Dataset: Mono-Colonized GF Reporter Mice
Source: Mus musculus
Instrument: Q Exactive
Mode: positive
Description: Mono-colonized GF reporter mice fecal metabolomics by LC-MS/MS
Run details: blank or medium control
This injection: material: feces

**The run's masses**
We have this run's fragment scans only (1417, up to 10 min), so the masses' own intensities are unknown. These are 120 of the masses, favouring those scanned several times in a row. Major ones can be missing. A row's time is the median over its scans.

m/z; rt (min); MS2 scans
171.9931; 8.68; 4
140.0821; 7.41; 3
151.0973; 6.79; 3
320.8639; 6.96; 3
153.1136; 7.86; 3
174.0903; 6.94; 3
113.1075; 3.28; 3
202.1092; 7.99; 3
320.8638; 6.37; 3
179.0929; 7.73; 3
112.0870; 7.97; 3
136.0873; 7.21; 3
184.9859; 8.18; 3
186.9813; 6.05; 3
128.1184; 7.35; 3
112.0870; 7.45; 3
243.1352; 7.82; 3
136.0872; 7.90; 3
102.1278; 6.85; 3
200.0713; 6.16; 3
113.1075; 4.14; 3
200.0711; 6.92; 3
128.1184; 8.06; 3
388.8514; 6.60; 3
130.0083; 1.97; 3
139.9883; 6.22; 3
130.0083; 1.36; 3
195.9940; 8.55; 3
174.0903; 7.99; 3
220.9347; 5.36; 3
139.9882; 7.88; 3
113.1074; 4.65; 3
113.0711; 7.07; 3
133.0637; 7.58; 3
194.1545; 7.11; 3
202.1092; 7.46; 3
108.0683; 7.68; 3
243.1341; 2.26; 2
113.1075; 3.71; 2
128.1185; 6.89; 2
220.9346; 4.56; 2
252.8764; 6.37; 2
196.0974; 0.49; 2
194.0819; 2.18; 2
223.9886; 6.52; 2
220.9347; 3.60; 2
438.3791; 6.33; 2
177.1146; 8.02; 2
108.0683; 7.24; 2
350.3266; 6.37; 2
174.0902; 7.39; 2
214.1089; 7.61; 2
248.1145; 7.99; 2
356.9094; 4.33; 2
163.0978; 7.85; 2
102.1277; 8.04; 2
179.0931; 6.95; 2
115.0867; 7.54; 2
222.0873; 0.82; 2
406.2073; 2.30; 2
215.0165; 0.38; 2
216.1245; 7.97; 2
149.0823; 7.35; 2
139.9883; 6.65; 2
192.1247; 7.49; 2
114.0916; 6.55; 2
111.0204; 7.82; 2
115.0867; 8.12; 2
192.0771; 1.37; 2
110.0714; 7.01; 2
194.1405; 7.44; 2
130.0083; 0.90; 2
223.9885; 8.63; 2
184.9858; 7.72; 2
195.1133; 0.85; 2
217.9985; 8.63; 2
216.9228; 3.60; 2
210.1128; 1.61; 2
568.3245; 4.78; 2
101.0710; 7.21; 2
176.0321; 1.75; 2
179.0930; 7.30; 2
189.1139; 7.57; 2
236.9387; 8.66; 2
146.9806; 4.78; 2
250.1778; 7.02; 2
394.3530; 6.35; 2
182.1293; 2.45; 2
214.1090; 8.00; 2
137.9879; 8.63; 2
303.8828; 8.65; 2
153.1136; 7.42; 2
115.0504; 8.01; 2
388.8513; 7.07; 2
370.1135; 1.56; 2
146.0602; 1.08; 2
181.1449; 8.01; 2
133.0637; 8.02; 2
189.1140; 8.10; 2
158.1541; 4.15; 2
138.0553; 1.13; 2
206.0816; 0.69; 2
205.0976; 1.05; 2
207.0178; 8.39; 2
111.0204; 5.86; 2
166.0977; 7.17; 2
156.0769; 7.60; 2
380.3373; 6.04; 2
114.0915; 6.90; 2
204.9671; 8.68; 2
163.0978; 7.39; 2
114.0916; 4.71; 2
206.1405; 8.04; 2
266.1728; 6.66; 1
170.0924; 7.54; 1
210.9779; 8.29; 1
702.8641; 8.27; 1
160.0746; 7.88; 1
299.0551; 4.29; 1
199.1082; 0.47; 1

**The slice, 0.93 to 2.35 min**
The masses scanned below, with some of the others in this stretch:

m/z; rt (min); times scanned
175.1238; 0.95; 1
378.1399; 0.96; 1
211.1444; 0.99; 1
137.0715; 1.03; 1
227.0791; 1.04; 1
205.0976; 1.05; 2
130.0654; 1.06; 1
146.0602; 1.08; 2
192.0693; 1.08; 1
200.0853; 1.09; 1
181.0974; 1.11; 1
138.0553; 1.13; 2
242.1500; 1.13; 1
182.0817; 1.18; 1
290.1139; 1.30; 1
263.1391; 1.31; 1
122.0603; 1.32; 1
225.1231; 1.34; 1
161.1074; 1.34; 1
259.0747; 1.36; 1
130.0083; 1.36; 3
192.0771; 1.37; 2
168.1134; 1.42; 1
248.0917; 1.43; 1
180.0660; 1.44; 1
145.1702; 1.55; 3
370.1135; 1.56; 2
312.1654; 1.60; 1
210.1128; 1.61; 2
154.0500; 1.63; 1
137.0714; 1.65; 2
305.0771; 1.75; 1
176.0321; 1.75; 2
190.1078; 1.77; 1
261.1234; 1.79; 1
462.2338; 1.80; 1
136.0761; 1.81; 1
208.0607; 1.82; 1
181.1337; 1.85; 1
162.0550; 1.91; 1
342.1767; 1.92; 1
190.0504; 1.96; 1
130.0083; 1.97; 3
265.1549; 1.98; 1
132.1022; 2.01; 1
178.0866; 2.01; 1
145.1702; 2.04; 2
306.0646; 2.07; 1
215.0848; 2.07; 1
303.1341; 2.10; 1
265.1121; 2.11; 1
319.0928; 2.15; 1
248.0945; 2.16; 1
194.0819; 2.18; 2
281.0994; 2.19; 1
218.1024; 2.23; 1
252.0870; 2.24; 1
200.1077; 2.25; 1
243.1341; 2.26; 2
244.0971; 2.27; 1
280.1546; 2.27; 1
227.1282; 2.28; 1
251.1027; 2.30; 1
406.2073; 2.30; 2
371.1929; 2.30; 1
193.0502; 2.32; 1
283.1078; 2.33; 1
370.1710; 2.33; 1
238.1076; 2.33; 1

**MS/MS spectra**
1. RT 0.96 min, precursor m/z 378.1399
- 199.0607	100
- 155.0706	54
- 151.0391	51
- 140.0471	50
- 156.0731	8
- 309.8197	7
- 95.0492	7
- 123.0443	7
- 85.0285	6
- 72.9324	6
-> Likely Glucosyringic acid, COc1cc(C(=O)O)cc(OC)c1OC1OC(CO)C(O)C(O)C1O or a close isomer (C15H20O10, [M+NH4]+). Confidence 0.85. Likely class: Tannins.
Peak formulas, by exact mass:
85.0285 C4H5O2+
95.0492 C6H7O+
123.0443 C7H7O2+
140.0471 C7H8O3+•
151.0391 C8H7O3+
155.0706 C8H11O3+
199.0607 C9H11O5+
Structure candidates for C15H20O10 [M+NH4]+, most likely first:
Glucosyringic acid, COc1cc(C(=O)O)cc(OC)c1OC1OC(CO)C(O)C(O)C1O 0.06
Benzoic acid + 1O, 2MeO, O-Hex, COc1cc(C(=O)OC2OC(CO)C(O)C(O)C2O)cc(OC)c1O 0.06
not listed 0.88

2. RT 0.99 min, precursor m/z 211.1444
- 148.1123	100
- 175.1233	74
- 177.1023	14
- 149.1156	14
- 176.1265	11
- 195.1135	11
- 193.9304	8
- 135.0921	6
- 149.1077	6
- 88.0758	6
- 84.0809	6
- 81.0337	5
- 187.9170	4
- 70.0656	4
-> Composition C11H19N2O2+; not identified further. Confidence 0.99.
Peak formulas, by exact mass:
81.0337 C5H5O+
84.0809 C5H10N+
88.0758 C4H10NO+
135.0921 C8H11N2+ (C3H8O2 lost)
148.1123 C10H14N+ (CH5NO2 lost)
149.1077 C9H13N2+ (C2H6O2 lost)
175.1233 C11H15N2+ (2 H2O lost)
177.1023 C10H13N2O+
195.1135 C10H15N2O2+ (CH4 lost)

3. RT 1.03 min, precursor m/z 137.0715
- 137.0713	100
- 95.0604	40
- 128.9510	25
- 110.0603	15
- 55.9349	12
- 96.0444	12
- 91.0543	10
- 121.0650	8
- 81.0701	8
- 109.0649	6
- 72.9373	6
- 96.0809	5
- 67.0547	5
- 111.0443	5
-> Composition C7H9N2O+; not identified further. Confidence 0.91.
Peak formulas, by exact mass:
67.0547 C5H7+ (C2H2N2O lost)
81.0701 C6H9+ (CN2O lost)
95.0604 C5H7N2+ (C2H2O lost)
96.0444 C5H6NO+ (C2H3N lost)
110.0603 C6H8NO+ (HCN lost)
137.0713 C7H9N2O+ (precursor)

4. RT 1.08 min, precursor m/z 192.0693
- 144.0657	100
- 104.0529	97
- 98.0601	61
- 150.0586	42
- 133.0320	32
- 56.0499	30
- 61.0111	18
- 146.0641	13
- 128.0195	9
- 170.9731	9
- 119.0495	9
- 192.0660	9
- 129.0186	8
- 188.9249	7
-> [M+H]+ of N-acetyl-dl-methionine (C7H13NO3S); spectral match. CSCCC(NC(C)=O)C(=O)O The isomer CCCC(=O)NC(CS)C(=O)O fits about as well. Compound class: Organic acids and derivatives > Carboxylic acids and derivatives.
Peak formulas, by exact mass:
56.0499 C3H6N+
61.0111 C2H5S+
98.0601 C5H8NO+ (C2H6O2S lost)
104.0529 C4H10NS+ (C3H4O3 lost)
133.0320 C5H9O2S+ (C2H5NO lost)
144.0657 C6H10NO3+ (CH4S lost)
146.0641 C6H12NOS+ (CH2O2 lost)
150.0586 C5H12NO2S+ (C2H2O lost)

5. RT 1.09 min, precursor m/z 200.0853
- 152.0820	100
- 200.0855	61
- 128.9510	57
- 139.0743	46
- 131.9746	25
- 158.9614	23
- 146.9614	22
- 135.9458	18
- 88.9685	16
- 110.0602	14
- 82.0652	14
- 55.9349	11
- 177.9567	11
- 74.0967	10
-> C8H14N3OS+; most likely C8H13N3OS as [M+H]+. No structure assigned. Confidence 0.86.
Peak formulas, by exact mass:
74.0967 C4H12N+
82.0652 C5H8N+
110.0602 C6H8NO+ (C2H6N2S lost)
139.0743 C6H9N3O+•
152.0820 C7H10N3O+ (CH4S lost)
200.0855 C8H14N3OS+ (precursor)

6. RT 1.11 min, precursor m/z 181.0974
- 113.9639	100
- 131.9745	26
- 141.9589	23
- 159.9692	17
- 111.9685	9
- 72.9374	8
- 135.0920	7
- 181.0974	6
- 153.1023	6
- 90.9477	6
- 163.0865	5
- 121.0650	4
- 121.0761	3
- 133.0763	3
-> Tentative composition C9H13N2O2+. The call may need more than this one scan. Much of the strong signal is not assigned to this ion.

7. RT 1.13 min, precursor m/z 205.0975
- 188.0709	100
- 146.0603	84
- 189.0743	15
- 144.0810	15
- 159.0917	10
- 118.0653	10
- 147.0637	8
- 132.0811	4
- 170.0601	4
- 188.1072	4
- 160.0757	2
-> [M+H]+, C11H12N2O2, C(c1c[nH]c2ccccc12)C(N)C(=O)O, Tryptophan [level 2] The isomer O=C(O)CNCc1c[nH]c2ccccc12 fits about as well. (Indoles and derivatives).
Peak formulas, by exact mass:
118.0653 C8H8N+ (C3H5NO2 lost)
132.0811 C9H10N+ (C2H3NO2 lost)
144.0810 C10H10N+ (CH3NO2 lost)
146.0603 C9H8NO+ (C2H5NO lost)
159.0917 C10H11N2+ (CH2O2 lost)
160.0757 C10H10NO+ (CH3NO lost)
170.0601 C11H8NO+ (H2O + NH3 lost)
188.0709 C11H10NO2+ (NH3 lost)

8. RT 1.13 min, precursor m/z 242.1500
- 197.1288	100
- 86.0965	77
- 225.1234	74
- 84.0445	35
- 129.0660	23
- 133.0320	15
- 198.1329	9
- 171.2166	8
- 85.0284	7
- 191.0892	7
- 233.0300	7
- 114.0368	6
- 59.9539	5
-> Tentatively CC(C)CC1NC(=O)C(CCC(N)=O)NC1=O or a related isomer (C11H19N3O3, [M+H]+). Confidence 0.62. Likely class: Carboxylic acids and derivatives.
Peak formulas, by exact mass:
84.0445 C4H6NO+
85.0284 C4H5O2+
86.0965 C5H12N+
129.0660 C5H9N2O2+
197.1288 C10H17N2O2+ (CH3NO lost)
225.1234 C11H17N2O3+ (NH3 lost)

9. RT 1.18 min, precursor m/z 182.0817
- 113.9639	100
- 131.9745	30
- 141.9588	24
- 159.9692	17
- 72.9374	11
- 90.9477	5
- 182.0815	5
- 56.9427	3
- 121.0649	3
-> Composition C9H12NO3+; not identified further. Much of the strong signal is not assigned to this ion.

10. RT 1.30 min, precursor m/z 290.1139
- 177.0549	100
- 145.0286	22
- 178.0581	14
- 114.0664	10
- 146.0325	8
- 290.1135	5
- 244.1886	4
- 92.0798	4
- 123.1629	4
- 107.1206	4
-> Tentative formulas, best first: C14H16N3O4+ 0.78. Top candidate: [M+H]+ of C14H15N3O4. Under C14H16N3O4+: fragments: 177.0549 C10H9O3+, 145.0286 C9H5O2+, 114.0664 C4H8N3O+.

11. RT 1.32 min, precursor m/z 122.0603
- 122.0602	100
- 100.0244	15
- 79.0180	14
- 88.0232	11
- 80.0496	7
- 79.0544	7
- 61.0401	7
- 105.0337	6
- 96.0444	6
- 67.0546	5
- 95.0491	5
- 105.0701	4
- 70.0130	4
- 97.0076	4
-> C7H8NO+; most likely C7H7NO as [M+H]+. No structure assigned.

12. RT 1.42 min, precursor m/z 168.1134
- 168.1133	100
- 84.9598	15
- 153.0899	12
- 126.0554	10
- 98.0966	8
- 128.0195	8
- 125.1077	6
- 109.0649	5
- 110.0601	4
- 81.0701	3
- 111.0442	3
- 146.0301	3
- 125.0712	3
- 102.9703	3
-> Tentative composition C8H14N3O+. The call may need more than this one scan.

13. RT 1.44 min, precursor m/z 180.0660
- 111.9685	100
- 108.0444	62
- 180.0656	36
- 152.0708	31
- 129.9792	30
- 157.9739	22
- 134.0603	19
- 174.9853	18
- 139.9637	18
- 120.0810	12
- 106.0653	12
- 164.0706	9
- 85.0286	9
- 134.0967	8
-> Composition C9H10NO3+; not identified further.

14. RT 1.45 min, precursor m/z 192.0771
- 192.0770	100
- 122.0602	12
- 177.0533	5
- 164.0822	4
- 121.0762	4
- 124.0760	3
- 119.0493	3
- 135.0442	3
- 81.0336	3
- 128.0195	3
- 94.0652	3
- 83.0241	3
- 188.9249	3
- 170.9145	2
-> Tentative composition C9H10N3O2+. Confidence 0.70.
Peak formulas, by exact mass:
81.0336 C5H5O+
83.0241 C3H3N2O+
94.0652 C6H8N+ (C3H2N2O2 lost)
119.0493 C8H7O+ (CH3N3O lost)
121.0762 C7H9N2+ (C2HNO2 lost)
122.0602 C7H8NO+ (C2H2N2O lost)
124.0760 C7H10NO+ (C2N2O lost)
135.0442 C8H7O2+ (CH3N3 lost)
164.0822 C8H10N3O+ (CO lost)
177.0533 C8H7N3O2+•
192.0770 C9H10N3O2+ (precursor)

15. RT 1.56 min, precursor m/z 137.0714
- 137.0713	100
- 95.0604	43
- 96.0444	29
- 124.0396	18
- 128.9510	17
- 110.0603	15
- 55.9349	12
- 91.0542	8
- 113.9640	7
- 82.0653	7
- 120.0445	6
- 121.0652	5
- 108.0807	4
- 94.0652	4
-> Composition C7H9N2O+; not identified further. Confidence 0.91.
Peak formulas, by exact mass:
82.0653 C5H8N+ (C2HNO lost)
94.0652 C6H8N+ (HNCO lost)
95.0604 C5H7N2+ (C2H2O lost)
96.0444 C5H6NO+ (C2H3N lost)
110.0603 C6H8NO+ (HCN lost)
120.0445 C7H6NO+ (NH3 lost)
137.0713 C7H9N2O+ (precursor)

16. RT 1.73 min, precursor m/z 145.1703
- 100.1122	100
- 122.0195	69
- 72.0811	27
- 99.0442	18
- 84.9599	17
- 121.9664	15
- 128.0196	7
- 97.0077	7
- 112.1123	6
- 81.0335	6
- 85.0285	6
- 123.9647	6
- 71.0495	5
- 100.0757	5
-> C8H21N2+; most likely C8H20N2 as [M+H]+. No structure assigned. Confidence 0.92.
Peak formulas, by exact mass:
72.0811 C4H10N+ (C4H11N lost)
100.1122 C6H14N+ (C2H7N lost)

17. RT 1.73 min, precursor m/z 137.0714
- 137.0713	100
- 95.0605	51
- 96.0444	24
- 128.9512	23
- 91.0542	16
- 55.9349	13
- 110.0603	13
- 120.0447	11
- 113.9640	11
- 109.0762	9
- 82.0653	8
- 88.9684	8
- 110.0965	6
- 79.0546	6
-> Composition C7H9N2O+; not identified further. Confidence 0.91.
Peak formulas, by exact mass:
79.0546 C6H7+ (CH2N2O lost)
82.0653 C5H8N+ (C2HNO lost)
95.0605 C5H7N2+ (C2H2O lost)
96.0444 C5H6NO+ (C2H3N lost)
109.0762 C6H9N2+ (CO lost)
110.0603 C6H8NO+ (HCN lost)
120.0447 C7H6NO+ (NH3 lost)
137.0713 C7H9N2O+ (precursor)

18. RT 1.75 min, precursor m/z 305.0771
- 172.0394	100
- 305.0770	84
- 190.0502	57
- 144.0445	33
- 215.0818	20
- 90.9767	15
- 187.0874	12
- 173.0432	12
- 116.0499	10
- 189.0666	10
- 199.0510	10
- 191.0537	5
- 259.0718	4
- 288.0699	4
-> Tentatively 2-(2-oxo-1,2-dihydroquinoline-4-carboxamido)succinic acid, O=C(O)CC(NC(=O)c1cc(O)nc2ccccc12)C(=O)O or a related isomer (C14H12N2O6, [M+H]+). Confidence 0.50. Likely class: Carboxylic acids and derivatives.
Peak formulas, by exact mass:
116.0499 C8H6N+
144.0445 C9H6NO+
172.0394 C10H6NO2+
187.0874 C11H11N2O+
189.0666 C10H9N2O2+
190.0502 C10H8NO3+
199.0510 C11H7N2O2+
215.0818 C12H11N2O2+ (C2H2O4 lost)
259.0718 C13H11N2O4+ (CH2O2 lost)
305.0770 C14H13N2O6+ (precursor)
Structure candidates for C14H12N2O6 [M+H]+, most likely first:
2-(2-oxo-1,2-dihydroquinoline-4-carboxamido)succinic acid, O=C(O)CC(NC(=O)c1cc(O)nc2ccccc12)C(=O)O 0.30
not listed 0.70

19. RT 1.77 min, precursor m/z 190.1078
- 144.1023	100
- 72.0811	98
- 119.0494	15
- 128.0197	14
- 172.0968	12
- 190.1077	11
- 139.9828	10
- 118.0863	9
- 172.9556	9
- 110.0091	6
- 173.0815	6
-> Composition C8H16NO4+; not identified further. Confidence 1.00. Likely class: Carboxylic acids and derivatives.
Peak formulas, by exact mass:
72.0811 C4H10N+
118.0863 C5H12NO2+ (C3H4O2 lost)
119.0494 C8H7O+
144.1023 C7H14NO2+ (CH2O2 lost)
172.0968 C8H14NO3+ (H2O lost)
173.0815 C8H13O4+ (NH3 lost)
190.1077 C8H16NO4+ (precursor)

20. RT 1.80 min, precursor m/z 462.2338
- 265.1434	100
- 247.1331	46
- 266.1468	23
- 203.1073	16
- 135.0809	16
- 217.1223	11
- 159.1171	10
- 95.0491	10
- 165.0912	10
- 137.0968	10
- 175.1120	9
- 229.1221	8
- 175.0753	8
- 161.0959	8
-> C21H36NO10+; most likely C21H32O10 as [M+NH4]+. No structure assigned. Confidence 0.95. Likely class: Prenol lipids.
Peak formulas, by exact mass:
95.0491 C6H7O+
135.0809 C9H11O+
137.0968 C9H13O+
159.1171 C12H15+
161.0959 C11H13O+
165.0912 C10H13O2+
175.0753 C11H11O2+
175.1120 C12H15O+
203.1073 C13H15O2+
217.1223 C14H17O2+
229.1221 C15H17O2+
247.1331 C15H19O3+
265.1434 C15H21O4+
Structure candidates for C21H32O10 [M+NH4]+, most likely first:
dihydrophaseic acid 4-O-glucoside, CC(C=CC1(O)C2(C)COC1(C)CC(OC1OC(CO)C(O)C(O)C1O)C2)=CC(=O)O 0.26
CC1C2(OC3OC(CO)C(O)C(O)C3O)CC34CC(=O)OC3(CC(O)C4C)C1(C)CO2 0.05
not listed 0.69

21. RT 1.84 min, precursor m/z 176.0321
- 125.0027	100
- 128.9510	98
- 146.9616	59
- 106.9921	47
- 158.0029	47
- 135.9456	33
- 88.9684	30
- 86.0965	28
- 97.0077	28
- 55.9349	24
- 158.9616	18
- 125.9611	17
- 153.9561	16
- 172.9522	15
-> Likely inorganic or metal-containing ion. Confidence 0.80.

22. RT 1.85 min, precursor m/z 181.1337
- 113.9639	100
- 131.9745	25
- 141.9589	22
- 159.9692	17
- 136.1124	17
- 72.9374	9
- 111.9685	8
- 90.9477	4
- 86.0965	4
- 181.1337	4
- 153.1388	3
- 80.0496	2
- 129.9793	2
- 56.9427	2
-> Tentative composition C10H17N2O+. The call may need more than this one scan. Much of the strong signal is not assigned to this ion.

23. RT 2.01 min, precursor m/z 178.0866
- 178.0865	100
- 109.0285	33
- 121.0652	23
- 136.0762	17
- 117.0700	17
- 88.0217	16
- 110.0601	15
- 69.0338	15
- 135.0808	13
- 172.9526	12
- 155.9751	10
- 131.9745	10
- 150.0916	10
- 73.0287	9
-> Tentative composition C10H12NO2+. Confidence 0.88.
Peak formulas, by exact mass:
69.0338 C4H5O+
73.0287 C3H5O2+
109.0285 C6H5O2+ (C4H7N lost)
110.0601 C6H8NO+ (C4H4O lost)
117.0700 C9H9+ (CH3NO2 lost)
121.0652 C8H9O+ (C2H3NO lost)
135.0808 C9H11O+ (HNCO lost)
136.0762 C8H10NO+ (C2H2O lost)
150.0916 C9H12NO+ (CO lost)
178.0865 C10H12NO2+ (precursor)

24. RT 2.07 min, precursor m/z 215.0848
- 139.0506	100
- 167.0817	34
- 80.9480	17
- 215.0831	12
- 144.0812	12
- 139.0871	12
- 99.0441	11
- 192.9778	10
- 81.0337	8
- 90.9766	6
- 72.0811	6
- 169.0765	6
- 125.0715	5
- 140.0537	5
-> Mass differences fit CH4S to 167.0817. Tentative formulas, best first: C9H15N2O2S+ 0.76. Top candidate: [M+H]+ of C9H14N2O2S. Under C9H15N2O2S+: assigned product ions: 167.0817 C8H11N2O2+, 139.0871 C7H11N2O+, 139.0506 C6H7N2O2+, 125.0715 C6H9N2O+, 99.0441 C5H7O2+, 81.0337 C5H5O+, 72.0811 C4H10N+.

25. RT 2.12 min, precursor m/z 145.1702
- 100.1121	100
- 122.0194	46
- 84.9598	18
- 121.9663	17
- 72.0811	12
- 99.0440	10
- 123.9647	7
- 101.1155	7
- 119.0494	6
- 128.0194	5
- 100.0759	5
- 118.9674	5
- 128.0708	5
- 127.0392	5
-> C8H21N2+; most likely C8H20N2 as [M+H]+. No structure assigned. Confidence 0.93. Likely class: Organonitrogen compounds.
Peak formulas, by exact mass:
72.0811 C4H10N+ (C4H11N lost)
100.1121 C6H14N+ (C2H7N lost)

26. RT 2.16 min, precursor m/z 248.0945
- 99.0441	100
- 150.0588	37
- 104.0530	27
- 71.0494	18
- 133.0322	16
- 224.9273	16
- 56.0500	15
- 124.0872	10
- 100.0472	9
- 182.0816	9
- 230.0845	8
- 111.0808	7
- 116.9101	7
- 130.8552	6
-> C10H18NO4S+; most likely C10H17NO4S as [M+H]+. No structure assigned. Confidence 0.90. Likely class: Carboxylic acids and derivatives.
Peak formulas, by exact mass:
56.0500 C3H6N+
71.0494 C4H7O+
99.0441 C5H7O2+
104.0530 C4H10NS+
111.0808 C7H11O+
133.0322 C5H9O2S+
150.0588 C5H12NO2S+ (C5H6O2 lost)
182.0816 C9H12NO3+
230.0845 C10H16NO3S+ (H2O lost)
Structure candidates for C10H17NO4S [M+H]+, most likely first:
4-methylsulfanyl-2-(4-oxopentanoylamino)butanoic acid, CSCCC(NC(=O)CCC(C)=O)C(=O)O (in silico) 0.18
not listed 0.82

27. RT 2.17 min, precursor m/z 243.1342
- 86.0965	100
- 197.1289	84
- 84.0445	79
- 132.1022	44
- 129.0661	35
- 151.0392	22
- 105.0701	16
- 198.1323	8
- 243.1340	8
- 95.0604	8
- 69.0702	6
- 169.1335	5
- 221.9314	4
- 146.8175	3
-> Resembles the [M+H]+ spectrum of Pyroglutamylvaline (CC(C)C(NC(=O)C1CCC(=O)N1)C(=O)O, m/z 229.1183); the precursor differs by +CH2. Ion C11H19N2O4+, neutral C11H18N2O4. The link is tentative.
Peak formulas, by exact mass:
69.0702 C5H9+
84.0445 C4H6NO+
86.0965 C5H12N+
129.0661 C5H9N2O2+
132.1022 C6H14NO2+
169.1335 C9H17N2O+ (C2H2O3 lost)
197.1289 C10H17N2O2+ (CH2O2 lost)
243.1340 C11H19N2O4+ (precursor)

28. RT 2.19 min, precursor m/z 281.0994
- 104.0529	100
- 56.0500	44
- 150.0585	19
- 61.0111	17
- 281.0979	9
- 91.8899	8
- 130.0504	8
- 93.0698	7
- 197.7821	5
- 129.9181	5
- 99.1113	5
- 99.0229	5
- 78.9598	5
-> Likely H-met-met-oh, CSCCC(N)C(=O)NC(CCSC)C(=O)O or a close isomer (C10H20N2O3S2, [M+H]+). Confidence 0.77. Likely class: Carboxylic acids and derivatives.
Peak formulas, by exact mass:
56.0500 C3H6N+
61.0111 C2H5S+
93.0698 C7H9+
104.0529 C4H10NS+
130.0504 C5H8NO3+
150.0585 C5H12NO2S+
281.0979 C10H21N2O3S2+ (precursor)

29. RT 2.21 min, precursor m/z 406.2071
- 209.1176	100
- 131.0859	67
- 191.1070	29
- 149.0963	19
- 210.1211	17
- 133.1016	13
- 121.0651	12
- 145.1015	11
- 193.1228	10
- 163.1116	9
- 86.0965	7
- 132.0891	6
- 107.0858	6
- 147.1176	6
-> C18H32NO9+; most likely C18H28O9 as [M+NH4]+. No structure assigned. Confidence 0.95. Likely class: Fatty Acyls.
Peak formulas, by exact mass:
107.0858 C8H11+
121.0651 C8H9O+
131.0859 C10H11+
133.1016 C10H13+
145.1015 C11H13+
147.1176 C11H15+
149.0963 C10H13O+
163.1116 C11H15O+
191.1070 C12H15O2+
193.1228 C12H17O2+
209.1176 C12H17O3+
Structure candidates for C18H28O9 [M+NH4]+, most likely first:
CC=CC(CC1C(=O)CCC1CC(=O)O)OC1OC(CO)C(O)C(O)C1O 0.14
beta-Glucopyranosyl-11-hydroxyjasmonic acid, CC(C=CCC1C(=O)CCC1CC(=O)O)OC1OC(CO)C(O)C(O)C1O 0.14
O=C(O)CC1CCC(=O)C1CCC=CCOC1OC(CO)C(O)C(O)C1O 0.09
O=C(O)CC1CCC(=O)C1CC=CCCOC1C(CO)OC(O)C(O)C1O 0.05
not listed 0.58

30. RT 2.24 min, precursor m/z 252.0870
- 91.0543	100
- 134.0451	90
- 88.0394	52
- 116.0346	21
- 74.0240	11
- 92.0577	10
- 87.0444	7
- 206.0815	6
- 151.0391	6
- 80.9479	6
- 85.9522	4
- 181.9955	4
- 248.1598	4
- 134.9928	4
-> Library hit: Phenylacetylaspartic acid; C12H13NO5; [M+H]+; O=C(O)C(CC(=O)O)NC(=O)Cc1ccccc1. Class: Organic acids and derivatives > Carboxylic acids and derivatives.
Peak formulas, by exact mass:
74.0240 C2H4NO2+
88.0394 C3H6NO2+
91.0543 C7H7+ benzyl/tropylium
116.0346 C4H6NO3+
134.0451 C4H8NO4+
206.0815 C11H12NO3+ (CH2O2 lost)

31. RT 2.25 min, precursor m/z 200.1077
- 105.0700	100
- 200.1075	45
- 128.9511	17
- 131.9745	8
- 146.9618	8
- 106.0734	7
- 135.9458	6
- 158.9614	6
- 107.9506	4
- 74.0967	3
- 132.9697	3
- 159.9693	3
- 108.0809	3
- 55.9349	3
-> Tentative composition C13H14NO+. Confidence 0.73.
Peak formulas, by exact mass:
105.0700 C8H9+ (C5H5NO lost)
200.1075 C13H14NO+ (precursor)

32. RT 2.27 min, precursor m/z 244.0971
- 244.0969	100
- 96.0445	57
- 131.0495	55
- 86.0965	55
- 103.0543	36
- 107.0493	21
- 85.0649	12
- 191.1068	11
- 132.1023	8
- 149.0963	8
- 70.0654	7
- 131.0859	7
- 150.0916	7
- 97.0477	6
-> Tentative composition C14H14NO3+. Confidence 0.86.
Peak formulas, by exact mass:
70.0654 C4H8N+
85.0649 C5H9O+
96.0445 C5H6NO+
103.0543 C8H7+
107.0493 C7H7O+
131.0495 C9H7O+
131.0859 C10H11+
244.0969 C14H14NO3+ (precursor)

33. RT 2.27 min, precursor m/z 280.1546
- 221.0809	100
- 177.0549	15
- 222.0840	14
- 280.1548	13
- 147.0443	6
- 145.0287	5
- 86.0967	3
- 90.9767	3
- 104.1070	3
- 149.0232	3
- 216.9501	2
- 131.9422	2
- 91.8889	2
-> [M]+ of C15H22NO4, probably Feruloylcholine, COc1cc(C=CC(=O)OCC[N+](C)(C)C)ccc1O. Confidence 0.74. Likely class: Cinnamic acids and derivatives.
Peak formulas, by exact mass:
145.0287 C9H5O2+
147.0443 C9H7O2+ coumaroyl acylium
177.0549 C10H9O3+ feruloyl acylium
221.0809 C12H13O4+ (C3H9N lost)
280.1548 C15H22NO4+ (precursor)
Structure candidates for C15H22NO4 [M]+, most likely first:
Feruloylcholine, COc1cc(C=CC(=O)OCC[N+](C)(C)C)ccc1O 0.74
COc1ccc(C=CC(=O)OCC[N+](C)(C)C)cc1O 0.05
not listed 0.21

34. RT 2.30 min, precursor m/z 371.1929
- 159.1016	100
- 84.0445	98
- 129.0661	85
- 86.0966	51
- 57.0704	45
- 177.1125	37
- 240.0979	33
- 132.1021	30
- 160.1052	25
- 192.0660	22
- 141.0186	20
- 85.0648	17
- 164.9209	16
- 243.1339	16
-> Fragments with one fitting formula: 141.0186 C6H5O4+, 132.1021 C6H14NO2+, 129.0661 C5H9N2O2+, 86.0966 C5H12N+, 85.0648 C5H9O+, 84.0445 C4H6NO+, 57.0704 C4H9+. Commonly read as 86.0966 (leucine or isoleucine immonium), 84.0445 (glutamate or glutamine fragment), though other structures fit. Tentative formulas, best first: C16H27N4O6+ 0.28.

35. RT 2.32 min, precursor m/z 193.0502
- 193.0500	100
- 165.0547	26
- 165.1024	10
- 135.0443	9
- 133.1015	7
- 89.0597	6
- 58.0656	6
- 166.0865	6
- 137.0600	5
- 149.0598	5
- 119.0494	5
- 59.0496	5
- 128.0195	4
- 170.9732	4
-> Mass differences fit CO to 165.0547, CO2 to 149.0598, C2H2O3 to 119.0494. Fragments with one fitting formula: 58.0656 C3H8N+.

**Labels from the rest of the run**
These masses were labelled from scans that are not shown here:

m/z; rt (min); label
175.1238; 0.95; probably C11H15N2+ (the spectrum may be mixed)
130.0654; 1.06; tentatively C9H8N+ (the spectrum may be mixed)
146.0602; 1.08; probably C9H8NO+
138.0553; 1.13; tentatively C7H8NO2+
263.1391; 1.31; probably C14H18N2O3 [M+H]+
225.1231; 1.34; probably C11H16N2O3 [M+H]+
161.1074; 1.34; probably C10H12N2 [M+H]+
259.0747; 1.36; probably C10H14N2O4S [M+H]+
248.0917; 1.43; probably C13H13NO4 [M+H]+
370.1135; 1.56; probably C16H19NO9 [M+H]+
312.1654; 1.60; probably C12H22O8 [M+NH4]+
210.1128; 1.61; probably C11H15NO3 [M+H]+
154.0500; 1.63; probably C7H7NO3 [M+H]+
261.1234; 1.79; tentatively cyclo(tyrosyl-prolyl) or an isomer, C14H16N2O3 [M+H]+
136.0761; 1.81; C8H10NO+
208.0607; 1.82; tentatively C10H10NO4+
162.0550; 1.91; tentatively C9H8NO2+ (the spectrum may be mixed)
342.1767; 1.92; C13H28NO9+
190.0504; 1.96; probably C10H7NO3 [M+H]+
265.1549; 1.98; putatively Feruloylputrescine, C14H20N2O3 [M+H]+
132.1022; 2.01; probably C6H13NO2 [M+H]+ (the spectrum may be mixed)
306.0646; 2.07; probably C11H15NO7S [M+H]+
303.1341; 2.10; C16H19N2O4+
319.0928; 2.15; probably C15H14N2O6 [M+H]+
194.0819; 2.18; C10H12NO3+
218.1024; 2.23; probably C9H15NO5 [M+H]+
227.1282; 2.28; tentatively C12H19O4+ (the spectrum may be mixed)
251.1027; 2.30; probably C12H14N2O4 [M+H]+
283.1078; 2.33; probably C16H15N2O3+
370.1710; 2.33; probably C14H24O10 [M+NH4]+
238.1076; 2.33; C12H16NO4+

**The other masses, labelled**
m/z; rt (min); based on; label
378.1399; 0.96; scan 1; likely Glucosyringic acid or an isomer, C15H20O10 [M+NH4]+
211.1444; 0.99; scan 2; C11H19N2O2+
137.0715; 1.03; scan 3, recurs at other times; C7H9N2O+ (perhaps background, or a peak's tail)
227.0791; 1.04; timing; probably [M+Na]+ of the molecule that gives 205.0976 (putatively Tryptophan or an isomer)
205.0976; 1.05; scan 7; putatively Tryptophan or an isomer, C11H12N2O2 [M+H]+
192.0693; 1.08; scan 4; putatively N-acetyl-dl-methionine or an isomer, C7H13NO3S [M+H]+
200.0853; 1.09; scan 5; probably C8H13N3OS [M+H]+
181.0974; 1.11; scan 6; tentatively C9H13N2O2+ (the spectrum may be mixed)
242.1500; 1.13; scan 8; tentatively CC(C)CC1NC(=O)C(CCC(N)=O)NC1=O or an isomer, C11H19N3O3 [M+H]+
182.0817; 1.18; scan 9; probably C9H12NO3+ (the spectrum may be mixed)
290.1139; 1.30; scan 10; not assigned
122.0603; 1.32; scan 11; probably C7H7NO [M+H]+
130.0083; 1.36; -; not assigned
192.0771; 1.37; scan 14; tentatively C9H10N3O2+
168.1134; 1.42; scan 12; tentatively C8H14N3O+
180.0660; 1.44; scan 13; probably C9H10NO3+
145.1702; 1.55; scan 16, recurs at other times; probably C8H20N2 [M+H]+ (perhaps background, or a peak's tail)
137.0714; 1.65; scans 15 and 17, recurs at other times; C7H9N2O+ (perhaps background, or a peak's tail)
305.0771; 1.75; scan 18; tentatively 2-(2-oxo-1,2-dihydroquinoline-4-carboxamido)succinic acid or an isomer, C14H12N2O6 [M+H]+
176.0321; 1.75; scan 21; probably an inorganic or metal-containing ion
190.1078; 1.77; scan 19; C8H16NO4+
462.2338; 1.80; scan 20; probably C21H32O10 [M+NH4]+
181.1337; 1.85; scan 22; tentatively C10H17N2O+ (the spectrum may be mixed)
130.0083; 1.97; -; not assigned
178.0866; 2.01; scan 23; tentatively C10H12NO2+
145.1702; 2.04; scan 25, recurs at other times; probably C8H20N2 [M+H]+ (perhaps background, or a peak's tail)
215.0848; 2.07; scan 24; not assigned
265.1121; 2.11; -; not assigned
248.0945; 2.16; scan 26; probably C10H17NO4S [M+H]+
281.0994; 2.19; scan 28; likely H-met-met-oh or an isomer, C10H20N2O3S2 [M+H]+
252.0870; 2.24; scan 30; putatively Phenylacetylaspartic acid, C12H13NO5 [M+H]+
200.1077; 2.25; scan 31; tentatively C13H14NO+
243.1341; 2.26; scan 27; probably C11H18N2O4 [M+H]+
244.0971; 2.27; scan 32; tentatively C14H14NO3+
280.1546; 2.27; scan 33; likely Feruloylcholine, C15H22NO4 [M]+
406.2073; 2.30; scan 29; probably C18H28O9 [M+NH4]+
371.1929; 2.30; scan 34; not assigned
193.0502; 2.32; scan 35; not assigned

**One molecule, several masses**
- At 1.05 min, 2 masses probably come from one molecule, putatively Tryptophan or an isomer (C11H12N2O2): 205.0976 [M+H]+ and 227.0791 [M+Na]+.